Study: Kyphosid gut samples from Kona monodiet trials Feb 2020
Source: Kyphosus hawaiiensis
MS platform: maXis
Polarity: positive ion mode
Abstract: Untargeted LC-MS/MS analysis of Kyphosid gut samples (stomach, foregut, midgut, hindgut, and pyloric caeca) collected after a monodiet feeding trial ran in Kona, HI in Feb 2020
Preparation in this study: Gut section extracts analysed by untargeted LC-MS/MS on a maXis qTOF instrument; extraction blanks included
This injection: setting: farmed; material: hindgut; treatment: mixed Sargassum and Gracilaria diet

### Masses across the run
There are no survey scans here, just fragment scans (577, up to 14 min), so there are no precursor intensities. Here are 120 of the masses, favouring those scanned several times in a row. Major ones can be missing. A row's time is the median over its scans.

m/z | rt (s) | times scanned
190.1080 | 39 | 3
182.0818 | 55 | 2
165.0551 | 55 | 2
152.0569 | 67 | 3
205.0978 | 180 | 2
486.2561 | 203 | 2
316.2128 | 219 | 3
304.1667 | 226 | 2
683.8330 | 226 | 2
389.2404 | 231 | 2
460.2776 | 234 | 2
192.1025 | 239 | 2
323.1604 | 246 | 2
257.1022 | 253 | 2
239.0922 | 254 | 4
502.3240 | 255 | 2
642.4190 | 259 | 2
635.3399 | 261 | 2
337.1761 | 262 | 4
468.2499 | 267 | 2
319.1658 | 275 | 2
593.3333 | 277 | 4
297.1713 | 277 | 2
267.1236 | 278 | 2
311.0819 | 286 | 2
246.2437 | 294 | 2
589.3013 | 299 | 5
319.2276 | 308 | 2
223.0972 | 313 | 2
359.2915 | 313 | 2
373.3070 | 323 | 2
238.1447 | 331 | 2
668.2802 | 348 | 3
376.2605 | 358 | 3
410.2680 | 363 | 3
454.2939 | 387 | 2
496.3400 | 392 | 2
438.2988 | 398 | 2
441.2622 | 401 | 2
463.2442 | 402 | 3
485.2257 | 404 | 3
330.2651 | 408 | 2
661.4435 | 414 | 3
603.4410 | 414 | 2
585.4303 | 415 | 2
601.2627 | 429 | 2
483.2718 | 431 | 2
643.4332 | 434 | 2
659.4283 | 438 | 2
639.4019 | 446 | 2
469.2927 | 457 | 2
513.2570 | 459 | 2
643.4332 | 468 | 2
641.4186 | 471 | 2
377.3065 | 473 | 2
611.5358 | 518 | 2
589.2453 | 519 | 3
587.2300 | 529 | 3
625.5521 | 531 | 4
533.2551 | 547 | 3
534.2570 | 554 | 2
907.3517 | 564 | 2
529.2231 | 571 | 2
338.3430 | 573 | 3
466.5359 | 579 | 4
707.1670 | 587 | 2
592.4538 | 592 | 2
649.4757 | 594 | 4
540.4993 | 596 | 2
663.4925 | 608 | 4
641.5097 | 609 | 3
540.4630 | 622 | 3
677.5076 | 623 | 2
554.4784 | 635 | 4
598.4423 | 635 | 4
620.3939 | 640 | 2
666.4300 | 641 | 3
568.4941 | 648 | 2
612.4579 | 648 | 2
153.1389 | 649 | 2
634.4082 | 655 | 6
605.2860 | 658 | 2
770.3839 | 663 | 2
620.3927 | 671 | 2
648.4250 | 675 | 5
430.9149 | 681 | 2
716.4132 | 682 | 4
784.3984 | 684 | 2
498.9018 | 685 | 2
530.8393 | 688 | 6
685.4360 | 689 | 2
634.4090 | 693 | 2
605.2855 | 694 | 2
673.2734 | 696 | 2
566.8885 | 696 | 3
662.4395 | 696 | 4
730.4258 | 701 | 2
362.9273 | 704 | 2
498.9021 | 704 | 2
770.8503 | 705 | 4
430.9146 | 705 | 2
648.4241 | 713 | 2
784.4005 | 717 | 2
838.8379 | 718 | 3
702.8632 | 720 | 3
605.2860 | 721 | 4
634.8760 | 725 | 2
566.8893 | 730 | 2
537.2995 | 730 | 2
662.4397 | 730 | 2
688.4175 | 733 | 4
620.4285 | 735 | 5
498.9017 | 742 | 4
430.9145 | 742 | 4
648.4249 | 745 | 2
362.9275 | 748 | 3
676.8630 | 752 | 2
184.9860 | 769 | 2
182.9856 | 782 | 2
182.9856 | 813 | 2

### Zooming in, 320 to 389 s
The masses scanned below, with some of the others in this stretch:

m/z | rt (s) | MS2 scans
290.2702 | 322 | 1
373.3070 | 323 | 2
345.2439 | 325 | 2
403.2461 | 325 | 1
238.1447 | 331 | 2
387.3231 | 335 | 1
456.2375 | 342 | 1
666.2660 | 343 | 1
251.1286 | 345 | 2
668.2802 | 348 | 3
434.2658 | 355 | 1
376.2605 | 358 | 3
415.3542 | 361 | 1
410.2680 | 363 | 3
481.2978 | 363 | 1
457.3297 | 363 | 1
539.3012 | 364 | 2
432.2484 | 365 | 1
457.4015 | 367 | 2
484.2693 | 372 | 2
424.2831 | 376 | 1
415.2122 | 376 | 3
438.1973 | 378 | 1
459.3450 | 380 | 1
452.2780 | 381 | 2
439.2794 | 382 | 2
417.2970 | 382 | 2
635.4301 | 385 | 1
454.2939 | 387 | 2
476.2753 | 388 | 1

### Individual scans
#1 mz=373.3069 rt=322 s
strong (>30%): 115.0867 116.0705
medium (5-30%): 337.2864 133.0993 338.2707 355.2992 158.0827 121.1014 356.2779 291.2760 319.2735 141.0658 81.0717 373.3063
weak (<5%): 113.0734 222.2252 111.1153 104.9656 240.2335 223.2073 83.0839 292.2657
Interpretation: By mass alone: 141.0658 C6H9N2O2+, 121.1014 C9H13+, 116.0705 C5H10NO2+, 115.0867 C5H11N2O+. Candidate ion formulas, none certain: C20H41N2O4+ 0.95. If right, neutral C20H40N2O4, [M+H]+. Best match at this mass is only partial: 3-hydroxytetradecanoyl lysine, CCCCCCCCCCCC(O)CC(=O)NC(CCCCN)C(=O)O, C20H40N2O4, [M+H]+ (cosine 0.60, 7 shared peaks).

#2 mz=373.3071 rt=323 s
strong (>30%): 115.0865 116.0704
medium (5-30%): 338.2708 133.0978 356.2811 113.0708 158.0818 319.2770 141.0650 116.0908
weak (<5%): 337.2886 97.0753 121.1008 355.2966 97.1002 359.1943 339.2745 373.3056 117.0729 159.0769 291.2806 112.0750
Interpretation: C20H41N2O4+; most likely C20H40N2O4 as [M+H]+. No structure assigned. (p = 0.99).
Candidates for C20H40N2O4 [M+H]+, with the chance of each:
- CCCCCCCCCCCCC(O)CC(=O)NC(CCCN)C(=O)O (in silico) (0.18)
- other (0.82)

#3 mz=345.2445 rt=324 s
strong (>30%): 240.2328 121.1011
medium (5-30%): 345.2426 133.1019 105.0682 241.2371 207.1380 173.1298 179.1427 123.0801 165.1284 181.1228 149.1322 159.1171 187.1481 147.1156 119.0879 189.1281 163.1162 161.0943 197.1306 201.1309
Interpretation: Ion formula C22H33O3+; adduct and structure open. A better scan would help confirm this. (p = 0.94)

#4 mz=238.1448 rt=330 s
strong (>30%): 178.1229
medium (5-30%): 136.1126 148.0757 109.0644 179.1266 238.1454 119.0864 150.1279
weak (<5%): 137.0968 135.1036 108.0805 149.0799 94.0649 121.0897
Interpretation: Mass differences fit C2H4O2 to 178.1229. C13H20NO3+; most likely C13H19NO3 as [M+H]+. No structure assigned. (p = 0.86)

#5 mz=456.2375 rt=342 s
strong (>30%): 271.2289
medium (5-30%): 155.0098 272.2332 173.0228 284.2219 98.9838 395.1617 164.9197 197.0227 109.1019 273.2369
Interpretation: Ion formula C19H39NO9P+; adduct and structure open.

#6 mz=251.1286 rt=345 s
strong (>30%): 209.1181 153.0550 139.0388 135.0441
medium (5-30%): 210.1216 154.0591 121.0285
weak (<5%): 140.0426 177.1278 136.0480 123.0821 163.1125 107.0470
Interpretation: Mass differences fit C2H2O to 209.1181. Tentative composition C14H19O4+. The call may need more than this one scan. (p = 0.83)

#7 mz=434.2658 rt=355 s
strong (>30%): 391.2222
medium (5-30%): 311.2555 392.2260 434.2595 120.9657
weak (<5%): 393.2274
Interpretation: Tentatively the lipid LPE O-14:0 (C19H42NO6P, [M+Na]+). (p = 0.56)

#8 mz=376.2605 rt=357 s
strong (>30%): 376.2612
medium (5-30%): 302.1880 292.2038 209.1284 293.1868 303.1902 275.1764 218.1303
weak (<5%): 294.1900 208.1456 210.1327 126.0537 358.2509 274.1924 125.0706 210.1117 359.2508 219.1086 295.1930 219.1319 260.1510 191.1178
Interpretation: Likely CC(C)(C)C(=O)Nc1cc(NC(=O)C(C)(C)C)cc(NC(=O)C(C)(C)C)c1 (C21H33N3O3, [M+H]+). (p = 0.71). Class: Benzene and substituted derivatives.
Candidates for C21H33N3O3 [M+H]+, with the chance of each:
- CC(C)(C)C(=O)Nc1cc(NC(=O)C(C)(C)C)cc(NC(=O)C(C)(C)C)c1 (0.71)
- other (0.29)

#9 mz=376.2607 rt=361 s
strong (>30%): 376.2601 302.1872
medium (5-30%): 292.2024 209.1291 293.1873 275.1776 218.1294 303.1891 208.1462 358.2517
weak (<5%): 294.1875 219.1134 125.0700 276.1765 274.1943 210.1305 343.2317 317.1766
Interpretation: Likely CC(C)(C)C(=O)Nc1cc(NC(=O)C(C)(C)C)cc(NC(=O)C(C)(C)C)c1 (C21H33N3O3, [M+H]+). (p = 0.70).
Candidates for C21H33N3O3 [M+H]+, with the chance of each:
- CC(C)(C)C(=O)Nc1cc(NC(=O)C(C)(C)C)cc(NC(=O)C(C)(C)C)c1 (0.70)
- other (0.30)

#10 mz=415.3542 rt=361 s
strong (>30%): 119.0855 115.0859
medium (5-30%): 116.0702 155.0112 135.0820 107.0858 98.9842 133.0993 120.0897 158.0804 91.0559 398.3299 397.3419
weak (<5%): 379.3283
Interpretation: C23H47N2O4+; most likely C23H46N2O4 as [M+H]+. No structure assigned. A better scan would help confirm this. (p = 0.93).
Candidates for C23H46N2O4 [M+H]+, with the chance of each:
- 3-hydroxyoctadecanoyl ornithine, CCCCCCCCCCCCCCCC(O)CC(=O)NC(CCCN)C(=O)O (0.18)
- other (0.82)

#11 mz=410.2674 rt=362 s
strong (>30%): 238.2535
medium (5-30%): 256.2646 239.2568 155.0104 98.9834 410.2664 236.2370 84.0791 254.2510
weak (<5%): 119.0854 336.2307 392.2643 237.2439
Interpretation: Probably LPE O-14:1, C19H40NO6P, as [M+H]+. (p = 0.90)

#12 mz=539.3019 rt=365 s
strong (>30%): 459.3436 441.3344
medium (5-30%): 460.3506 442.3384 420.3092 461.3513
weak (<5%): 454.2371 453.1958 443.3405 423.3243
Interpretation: Mass differences fit SO3 to 459.3436. C27H48NaO7S+; most likely C27H48O7S as [M+Na]+. No structure assigned. (p = 0.87)

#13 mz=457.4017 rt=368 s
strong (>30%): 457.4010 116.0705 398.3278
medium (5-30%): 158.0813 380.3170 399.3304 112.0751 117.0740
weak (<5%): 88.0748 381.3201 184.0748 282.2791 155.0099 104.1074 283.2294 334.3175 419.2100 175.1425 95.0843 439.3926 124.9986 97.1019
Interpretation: Mass differences fit C3H9N to 398.3278. By mass alone: 158.0813 C7H12NO3+, 116.0705 C5H10NO2+, 104.1074 C5H14NO+. Candidate ion formulas, none certain: C26H53N2O4+ 0.82. If right, neutral C26H52N2O4, [M+H]+. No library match.

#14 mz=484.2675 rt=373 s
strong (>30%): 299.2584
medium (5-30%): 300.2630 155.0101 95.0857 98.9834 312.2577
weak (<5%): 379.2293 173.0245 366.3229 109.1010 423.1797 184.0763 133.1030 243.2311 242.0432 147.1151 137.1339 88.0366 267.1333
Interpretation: Ion formula C21H43NO9P+; adduct and structure open. (p = 1.00) Class: Glycerophospholipids.

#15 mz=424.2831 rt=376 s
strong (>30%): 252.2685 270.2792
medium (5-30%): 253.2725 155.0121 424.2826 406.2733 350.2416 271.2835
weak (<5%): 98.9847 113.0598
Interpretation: C20H43NO6P+; most likely C20H42NO6P as [M+H]+. No structure assigned. (p = 0.89)

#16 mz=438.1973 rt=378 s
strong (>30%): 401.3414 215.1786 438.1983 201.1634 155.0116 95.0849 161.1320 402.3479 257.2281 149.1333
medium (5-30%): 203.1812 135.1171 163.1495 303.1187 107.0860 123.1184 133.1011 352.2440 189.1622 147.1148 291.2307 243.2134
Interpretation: By mass alone: 161.1320 C12H17+, 135.1171 C10H15+, 133.1011 C10H13+, 107.0860 C8H11+, 95.0849 C7H11+. Formula: undetermined. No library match.

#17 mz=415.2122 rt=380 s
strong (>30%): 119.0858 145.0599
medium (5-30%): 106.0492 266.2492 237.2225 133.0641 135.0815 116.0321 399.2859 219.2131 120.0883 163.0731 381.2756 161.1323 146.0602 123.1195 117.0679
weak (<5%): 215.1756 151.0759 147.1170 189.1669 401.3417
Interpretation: C24H31O6+; most likely C24H30O6 as [M+H]+. No structure assigned. (p = 0.82)

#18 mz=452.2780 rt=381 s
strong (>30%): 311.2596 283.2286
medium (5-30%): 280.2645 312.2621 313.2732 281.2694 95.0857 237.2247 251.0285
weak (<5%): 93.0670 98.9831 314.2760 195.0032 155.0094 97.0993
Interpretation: Lipid: LPE 16:1 (C21H42NO7P, [M+H]+).

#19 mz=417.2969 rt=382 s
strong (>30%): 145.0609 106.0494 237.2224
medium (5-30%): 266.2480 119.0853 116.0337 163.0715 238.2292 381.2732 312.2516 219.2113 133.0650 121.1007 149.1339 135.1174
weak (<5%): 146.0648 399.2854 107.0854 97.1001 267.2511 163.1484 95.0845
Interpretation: C21H41N2O6+; most likely C21H40N2O6 as [M+H]+. No structure assigned. (p = 0.94). Class: Carboxylic acids and derivatives.
Candidates for C21H40N2O6 [M+H]+, with the chance of each:
- CCCCCCCCCCCCCC(O)CC(=O)NCC(=O)NC(CO)C(=O)O (in silico) (0.13)
- CC(C)CCCCCCCCCCC(O)CC(=O)NCC(=O)NC(CO)C(=O)O (in silico) (0.07)
- other (0.80)

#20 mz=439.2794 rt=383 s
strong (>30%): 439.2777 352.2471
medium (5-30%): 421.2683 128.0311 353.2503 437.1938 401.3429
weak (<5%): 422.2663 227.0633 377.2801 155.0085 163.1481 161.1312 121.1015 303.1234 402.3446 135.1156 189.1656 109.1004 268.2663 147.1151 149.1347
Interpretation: Elutes with scan 19, and together they fit one molecule, C21H40N2O6, as [M+H]+ there and [M+Na]+ here. The ion is then C21H40N2NaO6+.

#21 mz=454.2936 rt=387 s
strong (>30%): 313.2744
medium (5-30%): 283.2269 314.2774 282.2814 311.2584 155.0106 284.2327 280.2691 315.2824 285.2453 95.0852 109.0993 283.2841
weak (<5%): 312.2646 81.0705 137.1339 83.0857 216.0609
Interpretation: Level 3: LPE 16:0 | C21H44NO7P | [M+H]+.

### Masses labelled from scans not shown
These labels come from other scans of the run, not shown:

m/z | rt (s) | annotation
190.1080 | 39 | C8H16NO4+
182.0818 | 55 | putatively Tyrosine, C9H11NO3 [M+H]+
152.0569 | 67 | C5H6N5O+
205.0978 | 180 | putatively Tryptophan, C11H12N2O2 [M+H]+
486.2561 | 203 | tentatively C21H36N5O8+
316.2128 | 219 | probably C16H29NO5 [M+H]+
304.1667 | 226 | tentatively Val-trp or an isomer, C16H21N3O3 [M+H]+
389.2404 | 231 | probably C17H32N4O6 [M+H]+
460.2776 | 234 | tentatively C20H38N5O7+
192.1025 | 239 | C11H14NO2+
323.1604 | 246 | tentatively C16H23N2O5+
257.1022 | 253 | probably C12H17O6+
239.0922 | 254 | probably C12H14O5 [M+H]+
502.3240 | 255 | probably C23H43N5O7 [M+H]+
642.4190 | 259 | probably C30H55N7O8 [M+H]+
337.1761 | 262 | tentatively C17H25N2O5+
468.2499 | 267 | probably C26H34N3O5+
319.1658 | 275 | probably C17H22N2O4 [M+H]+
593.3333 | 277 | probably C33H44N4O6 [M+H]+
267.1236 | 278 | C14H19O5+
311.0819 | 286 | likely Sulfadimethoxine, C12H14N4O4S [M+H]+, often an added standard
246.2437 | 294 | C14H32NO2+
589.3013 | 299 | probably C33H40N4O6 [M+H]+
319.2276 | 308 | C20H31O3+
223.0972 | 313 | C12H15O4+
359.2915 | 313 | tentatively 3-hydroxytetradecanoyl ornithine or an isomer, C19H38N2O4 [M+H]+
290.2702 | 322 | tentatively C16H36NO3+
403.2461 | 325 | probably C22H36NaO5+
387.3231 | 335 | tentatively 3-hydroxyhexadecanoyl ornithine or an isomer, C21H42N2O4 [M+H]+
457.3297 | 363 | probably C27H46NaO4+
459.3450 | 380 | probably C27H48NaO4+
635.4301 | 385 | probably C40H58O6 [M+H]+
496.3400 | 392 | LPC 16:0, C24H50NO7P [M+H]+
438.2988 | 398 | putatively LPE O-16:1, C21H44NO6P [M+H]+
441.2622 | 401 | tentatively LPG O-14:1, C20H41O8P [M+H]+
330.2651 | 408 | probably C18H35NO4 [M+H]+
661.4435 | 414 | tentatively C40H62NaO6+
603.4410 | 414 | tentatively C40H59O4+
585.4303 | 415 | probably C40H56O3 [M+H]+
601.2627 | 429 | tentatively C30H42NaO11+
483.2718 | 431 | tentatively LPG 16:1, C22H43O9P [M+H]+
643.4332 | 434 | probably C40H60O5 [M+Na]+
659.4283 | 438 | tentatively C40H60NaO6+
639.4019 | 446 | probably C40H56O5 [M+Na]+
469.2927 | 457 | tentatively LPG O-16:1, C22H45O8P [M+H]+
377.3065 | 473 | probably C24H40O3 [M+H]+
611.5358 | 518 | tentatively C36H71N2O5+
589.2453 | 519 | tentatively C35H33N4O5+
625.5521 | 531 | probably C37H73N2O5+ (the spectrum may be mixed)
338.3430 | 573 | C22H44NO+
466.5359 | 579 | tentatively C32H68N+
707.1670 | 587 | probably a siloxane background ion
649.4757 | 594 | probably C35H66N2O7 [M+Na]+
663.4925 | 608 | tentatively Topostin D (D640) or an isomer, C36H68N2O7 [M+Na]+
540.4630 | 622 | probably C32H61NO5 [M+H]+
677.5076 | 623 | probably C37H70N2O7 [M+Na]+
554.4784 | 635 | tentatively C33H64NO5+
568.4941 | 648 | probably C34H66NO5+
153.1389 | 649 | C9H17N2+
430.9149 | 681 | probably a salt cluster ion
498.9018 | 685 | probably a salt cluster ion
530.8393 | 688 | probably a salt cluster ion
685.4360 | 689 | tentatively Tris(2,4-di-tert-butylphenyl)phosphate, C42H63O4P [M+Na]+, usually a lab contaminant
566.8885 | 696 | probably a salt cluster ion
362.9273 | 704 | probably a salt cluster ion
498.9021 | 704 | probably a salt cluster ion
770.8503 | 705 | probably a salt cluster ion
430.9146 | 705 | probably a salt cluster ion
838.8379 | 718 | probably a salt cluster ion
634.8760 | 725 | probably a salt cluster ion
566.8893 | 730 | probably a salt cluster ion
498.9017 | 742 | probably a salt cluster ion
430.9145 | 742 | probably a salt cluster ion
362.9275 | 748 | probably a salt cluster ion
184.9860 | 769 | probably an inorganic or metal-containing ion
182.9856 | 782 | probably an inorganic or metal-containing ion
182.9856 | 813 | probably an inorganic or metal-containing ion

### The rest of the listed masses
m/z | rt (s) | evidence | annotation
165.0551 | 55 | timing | probably [M+H-NH3]+ of the molecule that gives 182.0818 (putatively Tyrosine)
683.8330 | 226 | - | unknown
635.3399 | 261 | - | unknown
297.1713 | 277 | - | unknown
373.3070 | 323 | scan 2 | probably C20H40N2O4 [M+H]+
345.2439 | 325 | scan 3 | probably C22H33O3+
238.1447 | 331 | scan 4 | probably C13H19NO3 [M+H]+
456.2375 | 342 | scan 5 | probably C19H39NO9P+
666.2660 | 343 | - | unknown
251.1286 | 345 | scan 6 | tentatively C14H19O4+
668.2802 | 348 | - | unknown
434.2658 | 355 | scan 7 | tentatively LPE O-14:0, C19H42NO6P [M+Na]+
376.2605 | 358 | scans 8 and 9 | likely CC(C)(C)C(=O)Nc1cc(NC(=O)C(C)(C)C)cc(NC(=O)C(C)(C)C)c1, C21H33N3O3 [M+H]+, usually a lab contaminant
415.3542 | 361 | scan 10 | probably C23H46N2O4 [M+H]+
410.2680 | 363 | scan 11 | likely LPE O-14:1, C19H40NO6P [M+H]+
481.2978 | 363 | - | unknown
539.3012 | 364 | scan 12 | probably C27H48O7S [M+Na]+
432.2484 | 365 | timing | probably [M+Na]+ of the molecule that gives 410.2680 (likely LPE O-14:1)
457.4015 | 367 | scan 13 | unknown
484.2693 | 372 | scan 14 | C21H43NO9P+
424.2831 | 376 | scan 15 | probably C20H42NO6P [M+H]+
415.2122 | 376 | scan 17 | probably C24H30O6 [M+H]+
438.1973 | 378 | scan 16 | unknown
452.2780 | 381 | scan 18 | LPE 16:1, C21H42NO7P [M+H]+
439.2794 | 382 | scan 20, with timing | probably [M+Na]+ of the molecule that gives 417.2970 (C21H40N2O6)
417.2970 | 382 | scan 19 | probably C21H40N2O6 [M+H]+
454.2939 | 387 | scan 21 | LPE 16:0, C21H44NO7P [M+H]+
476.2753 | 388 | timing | probably [M+Na]+ of the molecule that gives 454.2939 (LPE 16:0)
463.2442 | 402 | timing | probably [M+Na]+ of the molecule that gives 441.2622 (tentatively LPG O-14:1)
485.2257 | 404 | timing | probably [M+2Na-H]+ of the molecule that gives 441.2622 (tentatively LPG O-14:1)
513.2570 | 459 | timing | probably [M+2Na-H]+ of the molecule that gives 469.2927 (tentatively LPG O-16:1)
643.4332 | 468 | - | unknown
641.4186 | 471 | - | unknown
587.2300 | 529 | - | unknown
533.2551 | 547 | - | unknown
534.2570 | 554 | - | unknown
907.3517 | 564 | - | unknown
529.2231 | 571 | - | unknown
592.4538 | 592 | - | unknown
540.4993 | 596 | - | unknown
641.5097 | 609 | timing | probably [M+H]+ of the molecule that gives 663.4925 (tentatively Topostin D (D640) or an isomer)
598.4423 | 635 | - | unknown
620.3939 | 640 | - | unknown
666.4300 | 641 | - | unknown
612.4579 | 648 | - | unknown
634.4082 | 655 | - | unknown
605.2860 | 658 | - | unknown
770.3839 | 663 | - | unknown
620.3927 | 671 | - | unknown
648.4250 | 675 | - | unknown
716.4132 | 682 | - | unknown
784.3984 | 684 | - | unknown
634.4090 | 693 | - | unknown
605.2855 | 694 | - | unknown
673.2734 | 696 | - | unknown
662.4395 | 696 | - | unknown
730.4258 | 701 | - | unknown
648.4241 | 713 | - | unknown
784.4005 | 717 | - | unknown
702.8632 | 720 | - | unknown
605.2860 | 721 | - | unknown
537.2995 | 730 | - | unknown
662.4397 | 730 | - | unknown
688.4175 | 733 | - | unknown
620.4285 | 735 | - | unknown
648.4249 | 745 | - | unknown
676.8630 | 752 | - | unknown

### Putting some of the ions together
- At 55 s, 2 masses probably come from one molecule, putatively Tyrosine (C9H11NO3): 182.0818 [M+H]+ and 165.0551 [M+H-NH3]+.
- At 363 s, 2 masses probably come from one molecule, likely LPE O-14:1 (C19H40NO6P): 410.2680 [M+H]+ and 432.2484 [M+Na]+.
- At 382 s, 2 masses probably come from one molecule, C21H40N2O6: 417.2970 [M+H]+ and 439.2794 [M+Na]+.
- At 387 s, 2 masses probably come from one molecule, LPE 16:0 (C21H44NO7P): 454.2939 [M+H]+ and 476.2753 [M+Na]+.
- At 401 s, 3 masses probably come from one molecule, tentatively LPG O-14:1 (C20H41O8P): 441.2622 [M+H]+, 463.2442 [M+Na]+ and 485.2257 [M+2Na-H]+.
- At 457 s, 2 masses probably come from one molecule, tentatively LPG O-16:1 (C22H45O8P): 469.2927 [M+H]+ and 513.2570 [M+2Na-H]+.
- At 608 s, 2 masses probably come from one molecule, tentatively Topostin D (D640) or an isomer (C36H68N2O7): 663.4925 [M+Na]+ and 641.5097 [M+H]+.